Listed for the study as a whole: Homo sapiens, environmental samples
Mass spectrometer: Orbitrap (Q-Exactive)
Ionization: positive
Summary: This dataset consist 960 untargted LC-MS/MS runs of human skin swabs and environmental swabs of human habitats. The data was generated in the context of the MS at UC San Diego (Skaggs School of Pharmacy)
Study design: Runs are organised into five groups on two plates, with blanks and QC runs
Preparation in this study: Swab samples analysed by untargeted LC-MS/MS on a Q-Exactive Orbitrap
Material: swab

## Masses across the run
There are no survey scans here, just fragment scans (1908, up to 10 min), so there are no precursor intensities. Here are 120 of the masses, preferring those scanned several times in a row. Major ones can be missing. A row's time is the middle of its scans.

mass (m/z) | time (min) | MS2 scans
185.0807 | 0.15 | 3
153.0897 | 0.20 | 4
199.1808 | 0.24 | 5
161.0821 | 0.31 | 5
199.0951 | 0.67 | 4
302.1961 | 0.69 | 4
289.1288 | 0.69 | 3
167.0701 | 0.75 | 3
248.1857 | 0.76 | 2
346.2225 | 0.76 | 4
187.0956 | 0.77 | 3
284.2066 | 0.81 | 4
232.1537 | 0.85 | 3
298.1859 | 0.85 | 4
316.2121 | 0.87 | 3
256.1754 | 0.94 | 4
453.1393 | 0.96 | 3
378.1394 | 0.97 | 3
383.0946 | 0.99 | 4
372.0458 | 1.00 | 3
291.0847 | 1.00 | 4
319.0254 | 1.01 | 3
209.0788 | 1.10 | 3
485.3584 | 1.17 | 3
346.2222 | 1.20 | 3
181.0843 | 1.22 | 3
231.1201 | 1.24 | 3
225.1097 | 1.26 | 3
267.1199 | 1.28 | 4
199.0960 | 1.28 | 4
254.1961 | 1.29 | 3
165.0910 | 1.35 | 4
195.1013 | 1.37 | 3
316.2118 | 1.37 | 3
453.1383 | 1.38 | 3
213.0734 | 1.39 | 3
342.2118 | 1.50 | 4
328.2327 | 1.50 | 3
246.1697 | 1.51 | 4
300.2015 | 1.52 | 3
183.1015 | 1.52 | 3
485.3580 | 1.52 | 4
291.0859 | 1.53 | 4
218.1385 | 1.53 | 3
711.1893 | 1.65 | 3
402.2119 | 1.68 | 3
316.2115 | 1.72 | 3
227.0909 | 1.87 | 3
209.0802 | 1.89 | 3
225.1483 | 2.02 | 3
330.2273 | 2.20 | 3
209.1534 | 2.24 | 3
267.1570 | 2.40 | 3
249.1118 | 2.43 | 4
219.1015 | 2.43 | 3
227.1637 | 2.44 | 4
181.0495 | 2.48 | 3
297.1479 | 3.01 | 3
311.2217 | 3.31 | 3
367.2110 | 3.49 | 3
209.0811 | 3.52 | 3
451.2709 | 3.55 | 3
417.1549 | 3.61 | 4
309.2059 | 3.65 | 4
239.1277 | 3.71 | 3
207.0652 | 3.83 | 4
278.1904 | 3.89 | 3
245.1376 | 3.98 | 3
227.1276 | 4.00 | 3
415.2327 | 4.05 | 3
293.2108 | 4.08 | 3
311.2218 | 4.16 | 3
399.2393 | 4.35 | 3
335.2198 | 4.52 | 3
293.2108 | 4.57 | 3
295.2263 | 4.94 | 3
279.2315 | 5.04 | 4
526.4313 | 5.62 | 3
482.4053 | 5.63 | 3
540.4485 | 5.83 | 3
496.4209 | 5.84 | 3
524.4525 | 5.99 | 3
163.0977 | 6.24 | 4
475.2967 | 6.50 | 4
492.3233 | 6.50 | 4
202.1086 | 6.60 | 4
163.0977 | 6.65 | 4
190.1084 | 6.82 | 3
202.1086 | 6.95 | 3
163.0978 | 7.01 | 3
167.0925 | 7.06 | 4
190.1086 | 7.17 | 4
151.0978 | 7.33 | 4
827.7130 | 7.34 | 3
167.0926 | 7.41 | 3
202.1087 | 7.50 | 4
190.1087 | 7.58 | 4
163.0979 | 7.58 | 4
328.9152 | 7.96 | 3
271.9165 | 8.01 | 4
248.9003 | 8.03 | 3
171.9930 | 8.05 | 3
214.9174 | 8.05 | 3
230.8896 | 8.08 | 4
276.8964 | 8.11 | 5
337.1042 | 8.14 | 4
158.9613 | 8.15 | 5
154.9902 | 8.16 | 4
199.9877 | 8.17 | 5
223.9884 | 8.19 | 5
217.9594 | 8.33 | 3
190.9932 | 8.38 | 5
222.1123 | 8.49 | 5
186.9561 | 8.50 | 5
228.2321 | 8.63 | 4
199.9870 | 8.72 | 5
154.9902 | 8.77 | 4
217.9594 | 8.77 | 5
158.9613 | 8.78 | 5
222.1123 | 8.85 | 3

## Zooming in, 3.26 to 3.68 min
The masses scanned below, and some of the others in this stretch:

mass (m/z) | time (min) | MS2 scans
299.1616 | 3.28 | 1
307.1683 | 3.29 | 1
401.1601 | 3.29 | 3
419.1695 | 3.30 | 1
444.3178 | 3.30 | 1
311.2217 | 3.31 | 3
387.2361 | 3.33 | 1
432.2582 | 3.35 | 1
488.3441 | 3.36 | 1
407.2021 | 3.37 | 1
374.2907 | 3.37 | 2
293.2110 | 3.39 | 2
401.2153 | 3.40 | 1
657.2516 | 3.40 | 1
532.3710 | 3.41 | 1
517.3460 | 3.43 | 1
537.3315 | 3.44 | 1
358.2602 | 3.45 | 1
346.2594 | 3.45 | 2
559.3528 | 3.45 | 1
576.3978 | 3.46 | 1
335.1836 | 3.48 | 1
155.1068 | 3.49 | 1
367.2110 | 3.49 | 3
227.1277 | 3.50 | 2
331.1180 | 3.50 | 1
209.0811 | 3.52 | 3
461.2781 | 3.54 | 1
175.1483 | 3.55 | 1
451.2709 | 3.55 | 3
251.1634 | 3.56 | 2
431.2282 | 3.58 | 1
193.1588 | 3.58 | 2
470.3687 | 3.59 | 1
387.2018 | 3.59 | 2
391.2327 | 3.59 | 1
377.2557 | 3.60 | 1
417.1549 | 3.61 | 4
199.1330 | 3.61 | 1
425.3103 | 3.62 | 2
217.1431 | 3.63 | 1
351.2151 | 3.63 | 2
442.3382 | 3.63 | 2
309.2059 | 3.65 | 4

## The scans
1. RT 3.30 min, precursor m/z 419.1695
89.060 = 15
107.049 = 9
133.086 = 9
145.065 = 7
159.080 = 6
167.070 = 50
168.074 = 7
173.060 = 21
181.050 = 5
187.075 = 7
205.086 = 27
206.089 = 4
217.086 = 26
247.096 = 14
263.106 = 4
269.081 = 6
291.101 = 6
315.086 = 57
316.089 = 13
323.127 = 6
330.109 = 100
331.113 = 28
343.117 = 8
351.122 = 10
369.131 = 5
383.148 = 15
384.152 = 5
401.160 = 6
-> Likely syringaresinol, COc1cc(C2OCC3C(c4cc(OC)c(O)c(OC)c4)OCC23)cc(OC)c1O or a close isomer (C22H26O8, [M+H]+).
Chance of each structure for C22H26O8 [M+H]+: syringaresinol, COc1cc(C2OCC3C(c4cc(OC)c(O)c(OC)c4)OCC23)cc(OC)c1O: 0.33 | something else: 0.67
Annotated peaks: 89.060 C4H9O2+ | 107.049 C7H7O+ | 145.065 C10H9O+ | 159.080 C11H11O+ | 167.070 C9H11O3+ | 173.060 C11H9O2+ | 181.050 C9H9O4+ | 187.075 C12H11O2+ | 205.086 C12H13O3+ | 217.086 C13H13O3+ | 247.096 C14H15O4+ (loss of C8H12O4) | 269.081 C16H13O4+ (loss of C6H14O4) | 291.101 C19H15O3+ | 315.086 C17H15O6+ (loss of C5H12O2) | 330.109 C18H18O6+• | 343.117 C19H19O6+ (loss of C3H8O2) | 351.122 C21H19O5+ | 383.148 C22H23O6+ (loss of 2 H2O) | 401.160 C22H25O7+ (loss of H2O)

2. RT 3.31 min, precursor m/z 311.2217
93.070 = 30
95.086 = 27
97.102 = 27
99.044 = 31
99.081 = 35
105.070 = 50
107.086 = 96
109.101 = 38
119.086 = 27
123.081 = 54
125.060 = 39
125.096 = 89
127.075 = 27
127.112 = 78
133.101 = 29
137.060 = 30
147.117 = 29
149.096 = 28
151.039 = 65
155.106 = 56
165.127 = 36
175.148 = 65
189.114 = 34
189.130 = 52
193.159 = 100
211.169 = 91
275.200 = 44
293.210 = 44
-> Ion formula C18H31O4+; adduct and structure open.
Annotated peaks: 93.070 C7H9+ | 95.086 C7H11+ | 97.102 C7H13+ | 99.044 C5H7O2+ | 99.081 C6H11O+ | 105.070 C8H9+ | 107.086 C8H11+ | 109.101 C8H13+ | 119.086 C9H11+ (loss of C9H20O4) | 123.081 C8H11O+ (loss of C10H20O3) | 125.060 C7H9O2+ (loss of C11H22O2) | 127.075 C7H11O2+ (loss of C11H20O2) | 127.112 C8H15O+ (loss of C10H16O3) | 137.060 C8H9O2+ (loss of C10H22O2) | 147.117 C11H15+ (loss of C7H16O4) | 149.096 C10H13O+ (loss of C8H18O3) | 151.039 C8H7O3+ | 155.106 C9H15O2+ (loss of C9H16O2) | 165.127 C11H17O+ (loss of C7H14O3) | 175.148 C13H19+ (loss of C5H12O4) | 193.159 C13H21O+ (loss of C5H10O3) | 211.169 C13H23O2+ (loss of C5H8O2) | 275.200 C18H27O2+ (loss of 2 H2O) | 293.210 C18H29O3+ (loss of H2O)

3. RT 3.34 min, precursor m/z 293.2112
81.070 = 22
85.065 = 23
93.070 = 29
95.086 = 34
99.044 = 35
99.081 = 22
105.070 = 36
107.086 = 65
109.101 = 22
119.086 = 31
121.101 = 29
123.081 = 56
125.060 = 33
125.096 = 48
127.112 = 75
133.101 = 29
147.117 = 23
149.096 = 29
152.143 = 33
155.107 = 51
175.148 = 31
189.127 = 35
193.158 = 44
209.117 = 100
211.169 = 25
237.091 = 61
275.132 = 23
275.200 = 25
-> Ion formula C18H29O3+; adduct and structure open.
Annotated peaks: 81.070 C6H9+ | 85.065 C5H9O+ | 93.070 C7H9+ | 95.086 C7H11+ (loss of C11H18O3) | 99.044 C5H7O2+ (loss of C13H22O) | 99.081 C6H11O+ (loss of C12H18O2) | 105.070 C8H9+ (loss of C10H20O3) | 107.086 C8H11+ (loss of C10H18O3) | 109.101 C8H13+ (loss of C10H16O3) | 119.086 C9H11+ (loss of C9H18O3) | 121.101 C9H13+ (loss of C9H16O3) | 123.081 C8H11O+ (loss of C10H18O2) | 125.060 C7H9O2+ (loss of C11H20O) | 127.112 C8H15O+ (loss of C10H14O2) | 147.117 C11H15+ (loss of C7H14O3) | 149.096 C10H13O+ (loss of C8H16O2) | 155.107 C9H15O2+ (loss of C9H14O) | 175.148 C13H19+ (loss of C5H10O3) | 189.127 C13H17O+ (loss of C5H12O2) | 193.158 C13H21O+ (loss of C5H8O2) | 209.117 C12H17O3+ (loss of C6H12) | 211.169 C13H23O2+ (loss of C5H6O) | 275.200 C18H27O2+ (loss of H2O)

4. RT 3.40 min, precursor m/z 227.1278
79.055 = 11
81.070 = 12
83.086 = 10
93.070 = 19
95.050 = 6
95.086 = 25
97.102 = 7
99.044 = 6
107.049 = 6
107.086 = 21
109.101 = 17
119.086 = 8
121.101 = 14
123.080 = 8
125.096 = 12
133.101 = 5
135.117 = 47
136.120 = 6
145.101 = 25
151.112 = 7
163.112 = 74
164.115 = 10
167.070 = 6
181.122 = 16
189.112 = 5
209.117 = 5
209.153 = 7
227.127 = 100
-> Ion formula C12H19O4+; adduct and structure open.
Annotated peaks: 79.055 C6H7+ (loss of C6H12O4) | 81.070 C6H9+ (loss of C6H10O4) | 83.086 C6H11+ (loss of C6H8O4) | 93.070 C7H9+ (loss of C5H10O4) | 95.050 C6H7O+ (loss of C6H12O3) | 95.086 C7H11+ (loss of C5H8O4) | 97.102 C7H13+ (loss of C5H6O4) | 99.044 C5H7O2+ (loss of C7H12O2) | 107.049 C7H7O+ (loss of C5H12O3) | 107.086 C8H11+ (loss of C4H8O4) | 109.101 C8H13+ (loss of C4H6O4) | 119.086 C9H11+ (loss of C3H8O4) | 121.101 C9H13+ (loss of C3H6O4) | 123.080 C8H11O+ (loss of C4H8O3) | 135.117 C10H15+ (loss of C2H4O4) | 145.101 C11H13+ | 151.112 C10H15O+ (loss of C2H4O3) | 163.112 C11H15O+ (loss of CH2O2 + H2O) | 167.070 C9H11O3+ (loss of C3H8O) | 181.122 C11H17O2+ (loss of CH2O2) | 189.112 C9H17O4+ (loss of C3H2) | 209.117 C12H17O3+ (loss of H2O) | 227.127 precursor

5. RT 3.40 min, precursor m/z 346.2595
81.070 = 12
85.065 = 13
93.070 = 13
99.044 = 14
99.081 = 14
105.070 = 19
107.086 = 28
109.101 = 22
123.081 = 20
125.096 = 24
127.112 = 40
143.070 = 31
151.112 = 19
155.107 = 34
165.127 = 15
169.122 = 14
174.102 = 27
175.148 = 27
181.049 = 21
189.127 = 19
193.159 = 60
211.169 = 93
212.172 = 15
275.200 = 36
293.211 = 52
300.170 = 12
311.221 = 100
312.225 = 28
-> Ion C18H36NO5+, likely [M+NH4]+ of C18H32O5; structure open.
Annotated peaks: 81.070 C6H9+ | 85.065 C5H9O+ | 93.070 C7H9+ | 99.044 C5H7O2+ | 99.081 C6H11O+ | 105.070 C8H9+ | 107.086 C8H11+ | 109.101 C8H13+ | 123.081 C8H11O+ | 127.112 C8H15O+ | 143.070 C7H11O3+ | 151.112 C10H15O+ | 155.107 C9H15O2+ (loss of C9H21NO3) | 165.127 C11H17O+ | 169.122 C10H17O2+ (loss of C8H19NO3) | 175.148 C13H19+ | 189.127 C13H17O+ | 211.169 C13H23O2+ (loss of C5H13NO3) | 275.200 C18H27O2+ | 293.211 C18H29O3+ (loss of 2 H2O + NH3) | 311.221 C18H31O4+ (loss of H2O + NH3)

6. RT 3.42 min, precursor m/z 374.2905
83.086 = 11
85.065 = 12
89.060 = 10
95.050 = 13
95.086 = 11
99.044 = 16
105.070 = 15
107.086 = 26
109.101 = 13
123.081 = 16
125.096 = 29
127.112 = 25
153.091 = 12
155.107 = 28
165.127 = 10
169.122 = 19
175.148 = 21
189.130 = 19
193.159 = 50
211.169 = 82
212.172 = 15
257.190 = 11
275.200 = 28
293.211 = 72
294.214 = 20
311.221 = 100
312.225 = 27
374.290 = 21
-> Tentative composition C20H40NO5+. This scan alone may not settle the call.
Annotated peaks: 83.086 C6H11+ | 85.065 C5H9O+ | 95.050 C6H7O+ | 95.086 C7H11+ | 99.044 C5H7O2+ | 105.070 C8H9+ | 107.086 C8H11+ | 109.101 C8H13+ | 123.081 C8H11O+ | 127.112 C8H15O+ | 153.091 C9H13O2+ | 155.107 C9H15O2+ | 165.127 C11H17O+ | 169.122 C10H17O2+ | 175.148 C13H19+ | 193.159 C13H21O+ | 211.169 C13H23O2+ (loss of C7H17NO3) | 257.190 C18H25O+ | 275.200 C18H27O2+ | 293.211 C18H29O3+ | 311.221 C18H31O4+ | 374.290 precursor

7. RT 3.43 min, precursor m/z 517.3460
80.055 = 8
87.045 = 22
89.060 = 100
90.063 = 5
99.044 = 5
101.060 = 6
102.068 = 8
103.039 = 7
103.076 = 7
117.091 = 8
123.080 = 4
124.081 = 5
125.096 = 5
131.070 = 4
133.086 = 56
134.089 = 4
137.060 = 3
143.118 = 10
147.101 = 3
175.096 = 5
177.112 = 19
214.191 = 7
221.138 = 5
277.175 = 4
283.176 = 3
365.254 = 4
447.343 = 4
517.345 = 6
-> Small ions: 117.091 C6H13O2+, 103.076 C5H11O2+, 103.039 C4H7O3+, 101.060 C5H9O2+, 89.060 C4H9O2+, 87.045 C4H7O2+.

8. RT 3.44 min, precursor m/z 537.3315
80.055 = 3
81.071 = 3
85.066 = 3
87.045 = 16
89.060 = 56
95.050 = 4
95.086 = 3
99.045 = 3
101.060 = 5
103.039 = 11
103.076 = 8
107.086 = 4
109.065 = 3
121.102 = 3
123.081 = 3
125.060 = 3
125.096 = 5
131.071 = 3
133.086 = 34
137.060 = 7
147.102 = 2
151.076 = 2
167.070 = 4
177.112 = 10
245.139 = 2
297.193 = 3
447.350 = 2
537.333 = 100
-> Small ions: 131.071 C6H11O3+, 123.081 C8H11O+, 121.102 C9H13+, 107.086 C8H11+, 103.076 C5H11O2+, 103.039 C4H7O3+, 101.060 C5H9O2+, 99.045 C5H7O2+, 95.050 C6H7O+, 89.060 C4H9O2+, 87.045 C4H7O2+, 85.066 C5H9O+, 81.071 C6H9+.

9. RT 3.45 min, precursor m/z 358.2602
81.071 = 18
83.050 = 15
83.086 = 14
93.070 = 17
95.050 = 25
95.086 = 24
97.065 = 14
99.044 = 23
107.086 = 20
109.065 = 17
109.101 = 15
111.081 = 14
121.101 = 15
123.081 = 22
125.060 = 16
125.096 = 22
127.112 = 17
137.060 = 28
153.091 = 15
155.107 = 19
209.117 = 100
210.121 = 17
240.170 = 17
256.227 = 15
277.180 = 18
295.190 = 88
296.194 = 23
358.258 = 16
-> Tentative composition C19H36NO5+. This scan alone may not settle the call.
Annotated peaks: 81.071 C6H9+ | 83.050 C5H7O+ | 83.086 C6H11+ | 93.070 C7H9+ | 95.050 C6H7O+ | 95.086 C7H11+ | 97.065 C6H9O+ | 99.044 C5H7O2+ | 107.086 C8H11+ | 109.065 C7H9O+ | 109.101 C8H13+ | 111.081 C7H11O+ | 121.101 C9H13+ | 123.081 C8H11O+ | 125.060 C7H9O2+ | 127.112 C8H15O+ | 137.060 C8H9O2+ | 153.091 C9H13O2+ | 155.107 C9H15O2+ | 256.227 C15H30NO2+ (loss of C4H6O3) | 277.180 C17H25O3+ | 295.190 C17H27O4+ | 358.258 precursor

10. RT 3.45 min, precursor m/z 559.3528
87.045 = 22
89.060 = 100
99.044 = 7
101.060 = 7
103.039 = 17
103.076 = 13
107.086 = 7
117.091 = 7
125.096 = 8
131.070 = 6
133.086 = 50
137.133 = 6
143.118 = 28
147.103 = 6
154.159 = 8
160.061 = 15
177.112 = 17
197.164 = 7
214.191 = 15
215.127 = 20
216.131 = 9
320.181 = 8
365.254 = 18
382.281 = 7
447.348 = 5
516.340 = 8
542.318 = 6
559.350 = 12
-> Small ions: 154.159 C10H20N+, 137.133 C10H17+, 117.091 C6H13O2+, 107.086 C8H11+, 103.076 C5H11O2+, 103.039 C4H7O3+, 101.060 C5H9O2+, 99.044 C5H7O2+, 89.060 C4H9O2+, 87.045 C4H7O2+.

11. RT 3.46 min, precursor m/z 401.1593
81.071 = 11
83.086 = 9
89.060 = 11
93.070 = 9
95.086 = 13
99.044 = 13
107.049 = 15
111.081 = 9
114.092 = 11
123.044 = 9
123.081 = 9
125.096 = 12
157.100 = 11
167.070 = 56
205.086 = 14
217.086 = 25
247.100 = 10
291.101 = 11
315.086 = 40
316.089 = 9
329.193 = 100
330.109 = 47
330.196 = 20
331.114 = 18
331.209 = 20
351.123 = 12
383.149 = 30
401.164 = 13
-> Elutes with scan 1, and together they fit one molecule, C22H26O8, as [M+H]+ there and [M+H-H2O]+ here. The ion is then C22H25O7+.
Annotated peaks: 81.071 C6H9+ | 83.086 C6H11+ | 89.060 C4H9O2+ | 93.070 C7H9+ | 95.086 C7H11+ | 99.044 C5H7O2+ | 107.049 C7H7O+ | 111.081 C7H11O+ | 123.044 C7H7O2+ | 123.081 C8H11O+ | 167.070 C9H11O3+ | 205.086 C12H13O3+ (loss of C10H12O4) | 217.086 C13H13O3+ (loss of C9H12O4) | 291.101 C19H15O3+ | 315.086 C17H15O6+ (loss of C5H10O) | 330.109 C18H18O6+• | 351.123 C21H19O5+ | 383.149 C22H23O6+ (loss of H2O) | 401.164 precursor

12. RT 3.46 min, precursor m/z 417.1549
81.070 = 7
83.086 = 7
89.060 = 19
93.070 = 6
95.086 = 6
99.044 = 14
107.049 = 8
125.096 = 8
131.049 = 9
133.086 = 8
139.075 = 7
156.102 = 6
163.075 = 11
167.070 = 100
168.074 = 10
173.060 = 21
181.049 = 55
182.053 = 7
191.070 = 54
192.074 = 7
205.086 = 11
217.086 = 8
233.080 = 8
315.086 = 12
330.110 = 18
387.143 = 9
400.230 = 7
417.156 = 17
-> Ion formula C22H25O8+; adduct and structure open.
Annotated peaks: 81.070 C6H9+ | 83.086 C6H11+ | 89.060 C4H9O2+ | 93.070 C7H9+ | 95.086 C7H11+ | 99.044 C5H7O2+ | 107.049 C7H7O+ | 131.049 C9H7O+ | 139.075 C8H11O2+ | 163.075 C10H11O2+ | 167.070 C9H11O3+ | 173.060 C11H9O2+ | 181.049 C9H9O4+ | 191.070 C11H11O3+ | 205.086 C12H13O3+ | 217.086 C13H13O3+ | 233.080 C13H13O4+ (loss of C9H12O4) | 315.086 C17H15O6+ (loss of C5H10O2) | 330.110 C18H18O6+• | 387.143 C21H23O7+ (loss of CH2O) | 417.156 precursor

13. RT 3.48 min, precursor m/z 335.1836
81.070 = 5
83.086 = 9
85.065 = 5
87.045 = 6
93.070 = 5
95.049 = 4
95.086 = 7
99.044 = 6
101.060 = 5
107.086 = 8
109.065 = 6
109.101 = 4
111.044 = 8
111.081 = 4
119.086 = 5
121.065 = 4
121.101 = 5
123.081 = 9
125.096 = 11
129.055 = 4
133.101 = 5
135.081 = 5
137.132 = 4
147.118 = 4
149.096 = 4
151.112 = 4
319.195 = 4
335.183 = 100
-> Ion C17H28NaO5+, likely [M+Na]+ of C17H28O5; structure open. This scan alone may not settle the call.
Annotated peaks: 81.070 C6H9+ | 83.086 C6H11+ | 85.065 C5H9O+ | 87.045 C4H7O2+ | 93.070 C7H9+ | 95.049 C6H7O+ | 95.086 C7H11+ | 99.044 C5H7O2+ | 101.060 C5H9O2+ | 107.086 C8H11+ | 109.065 C7H9O+ | 109.101 C8H13+ | 111.044 C6H7O2+ | 111.081 C7H11O+ | 119.086 C9H11+ | 121.065 C8H9O+ | 121.101 C9H13+ | 123.081 C8H11O+ | 129.055 C6H9O3+ | 135.081 C9H11O+ | 137.132 C10H17+ (loss of C7H11NaO5) | 149.096 C10H13O+ (loss of C7H15NaO4) | 151.112 C10H15O+ (loss of C7H13NaO4) | 335.183 precursor

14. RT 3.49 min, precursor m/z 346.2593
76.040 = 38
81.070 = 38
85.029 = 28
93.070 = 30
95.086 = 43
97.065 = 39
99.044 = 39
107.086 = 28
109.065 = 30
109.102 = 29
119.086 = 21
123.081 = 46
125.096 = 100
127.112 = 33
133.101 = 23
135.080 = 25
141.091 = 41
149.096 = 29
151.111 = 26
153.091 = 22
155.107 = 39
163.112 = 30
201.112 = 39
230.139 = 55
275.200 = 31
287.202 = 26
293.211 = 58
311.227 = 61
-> Ion C18H36NO5+, likely [M+H]+ of C18H35NO5; structure open. Likely class: Carboxylic acids and derivatives. This scan alone may not settle the call.
Annotated peaks: 76.040 C2H6NO2+ | 81.070 C6H9+ | 85.029 C4H5O2+ | 93.070 C7H9+ | 95.086 C7H11+ | 97.065 C6H9O+ | 99.044 C5H7O2+ | 107.086 C8H11+ | 109.065 C7H9O+ | 109.102 C8H13+ | 119.086 C9H11+ | 123.081 C8H11O+ | 127.112 C8H15O+ | 135.080 C9H11O+ | 141.091 C8H13O2+ | 149.096 C10H13O+ | 151.111 C10H15O+ | 153.091 C9H13O2+ | 155.107 C9H15O2+ (loss of C9H21NO3) | 163.112 C11H15O+ | 201.112 C10H17O4+ (loss of C8H19NO) | 230.139 C11H20NO4+ (loss of C7H16O) | 275.200 C18H27O2+ | 293.211 C18H29O3+ (loss of 2 H2O + NH3)

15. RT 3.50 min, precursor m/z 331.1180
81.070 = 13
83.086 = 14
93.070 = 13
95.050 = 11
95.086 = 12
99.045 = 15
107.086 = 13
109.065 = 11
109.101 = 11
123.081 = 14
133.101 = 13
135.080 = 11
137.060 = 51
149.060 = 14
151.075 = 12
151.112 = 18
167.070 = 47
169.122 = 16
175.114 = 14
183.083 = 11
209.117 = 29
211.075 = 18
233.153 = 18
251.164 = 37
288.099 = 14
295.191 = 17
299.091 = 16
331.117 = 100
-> Ion formula C18H19O6+; adduct and structure open. This scan alone may not settle the call.
Annotated peaks: 81.070 C6H9+ | 83.086 C6H11+ | 93.070 C7H9+ | 95.050 C6H7O+ | 95.086 C7H11+ | 99.045 C5H7O2+ | 107.086 C8H11+ | 109.065 C7H9O+ | 109.101 C8H13+ | 123.081 C8H11O+ | 135.080 C9H11O+ (loss of C9H8O5) | 137.060 C8H9O2+ (loss of C10H10O4) | 149.060 C9H9O2+ (loss of C9H10O4) | 151.075 C9H11O2+ (loss of C9H8O4) | 151.112 C10H15O+ (loss of C8H4O5) | 167.070 C9H11O3+ (loss of C9H8O3) | 211.075 C14H11O2+ (loss of C4H8O4) | 288.099 C16H16O5+• | 299.091 C17H15O5+ (loss of CH4O) | 331.117 precursor

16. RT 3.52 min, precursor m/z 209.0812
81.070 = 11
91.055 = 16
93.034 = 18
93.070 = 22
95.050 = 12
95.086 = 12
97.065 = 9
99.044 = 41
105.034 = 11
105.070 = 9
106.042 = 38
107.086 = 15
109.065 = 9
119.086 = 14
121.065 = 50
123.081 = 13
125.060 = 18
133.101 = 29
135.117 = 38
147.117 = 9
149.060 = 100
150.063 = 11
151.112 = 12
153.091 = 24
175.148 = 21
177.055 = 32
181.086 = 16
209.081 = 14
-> Ion formula C11H13O4+; adduct and structure open.
Annotated peaks: 81.070 C6H9+ (loss of C5H4O4) | 91.055 C7H7+ (loss of C4H6O4) | 93.034 C6H5O+ (loss of C5H8O3) | 93.070 C7H9+ (loss of C4H4O4) | 95.050 C6H7O+ (loss of C5H6O3) | 95.086 C7H11+ (loss of C4H2O4) | 97.065 C6H9O+ (loss of C5H4O3) | 99.044 C5H7O2+ (loss of C6H6O2) | 105.034 C7H5O+ (loss of C4H8O3) | 105.070 C8H9+ (loss of C3H4O4) | 106.042 C7H6O+• | 107.086 C8H11+ (loss of C3H2O4) | 109.065 C7H9O+ (loss of C4H4O3) | 119.086 C9H11+ (loss of C2H2O4) | 121.065 C8H9O+ (loss of C3H4O3) | 123.081 C8H11O+ (loss of C3H2O3) | 125.060 C7H9O2+ (loss of C4H4O2) | 149.060 C9H9O2+ (loss of C2H4O2) | 153.091 C9H13O2+ (loss of C2O2) | 177.055 C10H9O3+ (loss of CH4O) | 181.086 C10H13O3+ (loss of CO) | 209.081 precursor

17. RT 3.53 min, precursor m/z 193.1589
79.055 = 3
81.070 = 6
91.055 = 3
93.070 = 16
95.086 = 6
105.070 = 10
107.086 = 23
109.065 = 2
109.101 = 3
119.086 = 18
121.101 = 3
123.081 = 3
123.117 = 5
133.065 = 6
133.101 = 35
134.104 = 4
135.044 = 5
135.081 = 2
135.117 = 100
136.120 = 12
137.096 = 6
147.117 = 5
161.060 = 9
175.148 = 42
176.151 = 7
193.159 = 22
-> Ion C13H21O+, likely [M+H]+ of C13H20O; structure open.
Chance of each structure for C13H20O [M+H]+: Ionone, CC(=O)C=CC1C(C)=CCCC1(C)C: 0.10 | 1-(3-methyl-6-prop-1-en-2-ylcyclohex-2-en-1-yl)propan-2-one, C=C(C)C1CCC(C)=CC1CC(C)=O: 0.05 | pseudoionone, CC(=O)C=CC=C(C)CCC=C(C)C: 0.04 | something else: 0.81
Annotated peaks: 81.070 C6H9+ (loss of C7H12O) | 93.070 C7H9+ (loss of C6H12O) | 95.086 C7H11+ (loss of C6H10O) | 105.070 C8H9+ (loss of C5H12O) | 107.086 C8H11+ (loss of C5H10O) | 119.086 C9H11+ (loss of C4H10O) | 123.117 C9H15+ (loss of C4H6O) | 135.117 C10H15+ (loss of C3H6O) | 137.096 C9H13O+ (loss of C4H8) | 147.117 C11H15+ (loss of C2H6O) | 175.148 C13H19+ (loss of H2O) | 193.159 precursor

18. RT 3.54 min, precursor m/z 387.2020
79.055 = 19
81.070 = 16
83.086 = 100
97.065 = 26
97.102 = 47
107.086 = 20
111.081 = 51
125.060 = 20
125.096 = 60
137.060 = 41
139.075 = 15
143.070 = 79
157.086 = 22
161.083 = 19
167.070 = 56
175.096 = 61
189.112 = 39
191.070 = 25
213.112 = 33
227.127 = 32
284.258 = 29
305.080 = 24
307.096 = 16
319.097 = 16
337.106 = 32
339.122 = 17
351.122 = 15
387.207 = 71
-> Ranked ion formulas (unconfirmed): C19H31O8+, score 0.62; C20H27N4O4+, score 0.26. Under C19H31O8+: assigned product ions: 227.127 C12H19O4+, 213.112 C11H17O4+, 191.070 C11H11O3+, 189.112 C9H17O4+, 175.096 C8H15O4+, 167.070 C9H11O3+, 157.086 C8H13O3+, 143.070 C7H11O3+, 139.075 C8H11O2+, 137.060 C8H9O2+, 125.060 C7H9O2+, 111.081 C7H11O+, 107.086 C8H11+, 97.102 C7H13+, 97.065 C6H9O+, 83.086 C6H11+, 81.070 C6H9+, 79.055 C6H7+.

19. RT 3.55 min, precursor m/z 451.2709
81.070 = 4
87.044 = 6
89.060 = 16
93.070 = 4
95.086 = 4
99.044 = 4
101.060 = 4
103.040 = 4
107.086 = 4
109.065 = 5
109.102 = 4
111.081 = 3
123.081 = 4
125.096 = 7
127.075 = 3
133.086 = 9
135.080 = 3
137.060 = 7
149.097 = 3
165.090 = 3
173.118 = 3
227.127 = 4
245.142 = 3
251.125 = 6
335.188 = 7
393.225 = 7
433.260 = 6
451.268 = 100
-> Ranked ion formulas (unconfirmed): C25H39O7+, score 0.54. Top candidate: [M+H]+ of C25H38O7. Under C25H39O7+: fragments: 433.260 C25H37O6+, 227.127 C12H19O4+, 173.118 C9H17O3+, 165.090 C10H13O2+, 149.097 C10H13O+, 137.060 C8H9O2+, 135.080 C9H11O+, 127.075 C7H11O2+, 123.081 C8H11O+, 111.081 C7H11O+, 109.102 C8H13+, 109.065 C7H9O+, 107.086 C8H11+, 103.040 C4H7O3+, 101.060 C5H9O2+, 99.044 C5H7O2+, 95.086 C7H11+, 93.070 C7H9+, 87.044 C4H7O2+, 81.070 C6H9+. Losses from the precursor: H2O to 433.260.

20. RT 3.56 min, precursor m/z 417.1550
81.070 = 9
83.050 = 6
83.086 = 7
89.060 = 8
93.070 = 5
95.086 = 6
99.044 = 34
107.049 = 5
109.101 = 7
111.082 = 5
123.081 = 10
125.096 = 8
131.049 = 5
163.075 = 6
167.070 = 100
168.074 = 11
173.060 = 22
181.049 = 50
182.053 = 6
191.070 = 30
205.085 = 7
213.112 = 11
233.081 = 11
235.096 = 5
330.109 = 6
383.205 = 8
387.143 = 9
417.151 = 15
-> Ion formula C22H25O8+; adduct and structure open.
Annotated peaks: 81.070 C6H9+ | 83.050 C5H7O+ | 83.086 C6H11+ | 89.060 C4H9O2+ | 93.070 C7H9+ | 95.086 C7H11+ | 99.044 C5H7O2+ | 107.049 C7H7O+ | 109.101 C8H13+ | 123.081 C8H11O+ | 131.049 C9H7O+ | 163.075 C10H11O2+ | 167.070 C9H11O3+ | 173.060 C11H9O2+ | 181.049 C9H9O4+ | 191.070 C11H11O3+ | 205.085 C12H13O3+ | 213.112 C11H17O4+ | 233.081 C13H13O4+ (loss of C9H12O4) | 235.096 C13H15O4+ (loss of C9H10O4) | 387.143 C21H23O7+ (loss of CH2O) | 417.151 precursor

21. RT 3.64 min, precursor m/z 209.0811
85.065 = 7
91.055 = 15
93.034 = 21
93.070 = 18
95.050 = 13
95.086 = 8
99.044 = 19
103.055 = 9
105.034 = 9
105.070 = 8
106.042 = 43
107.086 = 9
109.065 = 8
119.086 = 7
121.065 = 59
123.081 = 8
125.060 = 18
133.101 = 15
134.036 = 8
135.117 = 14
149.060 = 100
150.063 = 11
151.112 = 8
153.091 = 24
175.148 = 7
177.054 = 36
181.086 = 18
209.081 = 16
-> Ion formula C11H13O4+; adduct and structure open.
Annotated peaks: 85.065 C5H9O+ (loss of C6H4O3) | 91.055 C7H7+ (loss of C4H6O4) | 93.034 C6H5O+ (loss of C5H8O3) | 93.070 C7H9+ (loss of C4H4O4) | 95.050 C6H7O+ (loss of C5H6O3) | 95.086 C7H11+ (loss of C4H2O4) | 99.044 C5H7O2+ (loss of C6H6O2) | 103.055 C8H7+ (loss of C3H6O4) | 105.034 C7H5O+ (loss of C4H8O3) | 105.070 C8H9+ (loss of C3H4O4) | 106.042 C7H6O+• | 107.086 C8H11+ (loss of C3H2O4) | 109.065 C7H9O+ (loss of C4H4O3) | 119.086 C9H11+ (loss of C2H2O4) | 121.065 C8H9O+ (loss of C3H4O3) | 123.081 C8H11O+ (loss of C3H2O3) | 125.060 C7H9O2+ (loss of C4H4O2) | 149.060 C9H9O2+ (loss of C2H4O2) | 153.091 C9H13O2+ (loss of C2O2) | 177.054 C10H9O3+ (loss of CH4O) | 181.086 C10H13O3+ (loss of CO) | 209.081 precursor

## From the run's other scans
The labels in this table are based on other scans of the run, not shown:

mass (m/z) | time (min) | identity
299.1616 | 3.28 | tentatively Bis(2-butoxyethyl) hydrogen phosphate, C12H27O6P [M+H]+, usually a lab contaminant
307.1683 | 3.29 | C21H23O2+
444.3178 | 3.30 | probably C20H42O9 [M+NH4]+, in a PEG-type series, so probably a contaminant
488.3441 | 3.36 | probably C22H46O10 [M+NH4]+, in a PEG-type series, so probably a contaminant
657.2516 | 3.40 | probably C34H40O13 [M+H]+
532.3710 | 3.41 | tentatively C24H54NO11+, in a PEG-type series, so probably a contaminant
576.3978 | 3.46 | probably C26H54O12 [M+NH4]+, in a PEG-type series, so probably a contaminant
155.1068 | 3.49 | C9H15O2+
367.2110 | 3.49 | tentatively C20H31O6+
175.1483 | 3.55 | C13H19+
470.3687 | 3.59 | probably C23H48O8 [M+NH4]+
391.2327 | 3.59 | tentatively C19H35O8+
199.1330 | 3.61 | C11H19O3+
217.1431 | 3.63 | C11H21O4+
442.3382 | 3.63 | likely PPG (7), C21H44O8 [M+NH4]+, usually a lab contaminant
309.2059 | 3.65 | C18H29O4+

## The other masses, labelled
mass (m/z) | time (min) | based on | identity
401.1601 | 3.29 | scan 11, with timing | probably [M+H-H2O]+ of the molecule that gives 419.1695 (likely syringaresinol or an isomer)
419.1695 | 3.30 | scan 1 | likely syringaresinol or an isomer, C22H26O8 [M+H]+
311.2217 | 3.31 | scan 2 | C18H31O4+
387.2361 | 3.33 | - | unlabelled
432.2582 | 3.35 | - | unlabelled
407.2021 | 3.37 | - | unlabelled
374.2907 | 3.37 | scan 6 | tentatively C20H40NO5+
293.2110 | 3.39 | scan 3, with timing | probably [M+H-2H2O]+ of the molecule that gives 346.2594 (C18H32O5)
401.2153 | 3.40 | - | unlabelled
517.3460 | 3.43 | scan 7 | unlabelled
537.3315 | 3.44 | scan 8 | unlabelled
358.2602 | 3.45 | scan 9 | tentatively C19H36NO5+
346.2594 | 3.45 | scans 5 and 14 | probably C18H32O5 [M+NH4]+
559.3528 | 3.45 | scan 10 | unlabelled
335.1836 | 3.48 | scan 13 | probably C17H28O5 [M+Na]+
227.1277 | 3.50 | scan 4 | C12H19O4+
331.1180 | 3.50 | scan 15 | probably C18H19O6+
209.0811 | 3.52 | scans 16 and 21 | C11H13O4+
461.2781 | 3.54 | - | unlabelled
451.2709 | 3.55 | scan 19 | unlabelled
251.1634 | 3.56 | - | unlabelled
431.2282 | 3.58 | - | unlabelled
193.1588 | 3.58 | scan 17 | probably C13H20O [M+H]+
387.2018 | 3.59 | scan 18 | unlabelled
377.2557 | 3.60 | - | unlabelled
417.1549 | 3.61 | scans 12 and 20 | C22H25O8+
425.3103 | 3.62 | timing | probably [M+H]+ of the molecule that gives 442.3382 (likely PPG (7)), usually a lab contaminant
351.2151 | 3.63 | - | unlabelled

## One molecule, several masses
- At 3.30 min, 2 masses probably come from one molecule, likely syringaresinol or an isomer (C22H26O8): 419.1695 [M+H]+ and 401.1601 [M+H-H2O]+.
- At 3.45 min, 2 masses probably come from one molecule, C18H32O5: 346.2594 [M+NH4]+ and 293.2110 [M+H-2H2O]+.
- At 3.63 min, 2 masses probably come from one molecule, likely PPG (7) (C21H44O8), usually a lab contaminant: 442.3382 [M+NH4]+ and 425.3103 [M+H]+.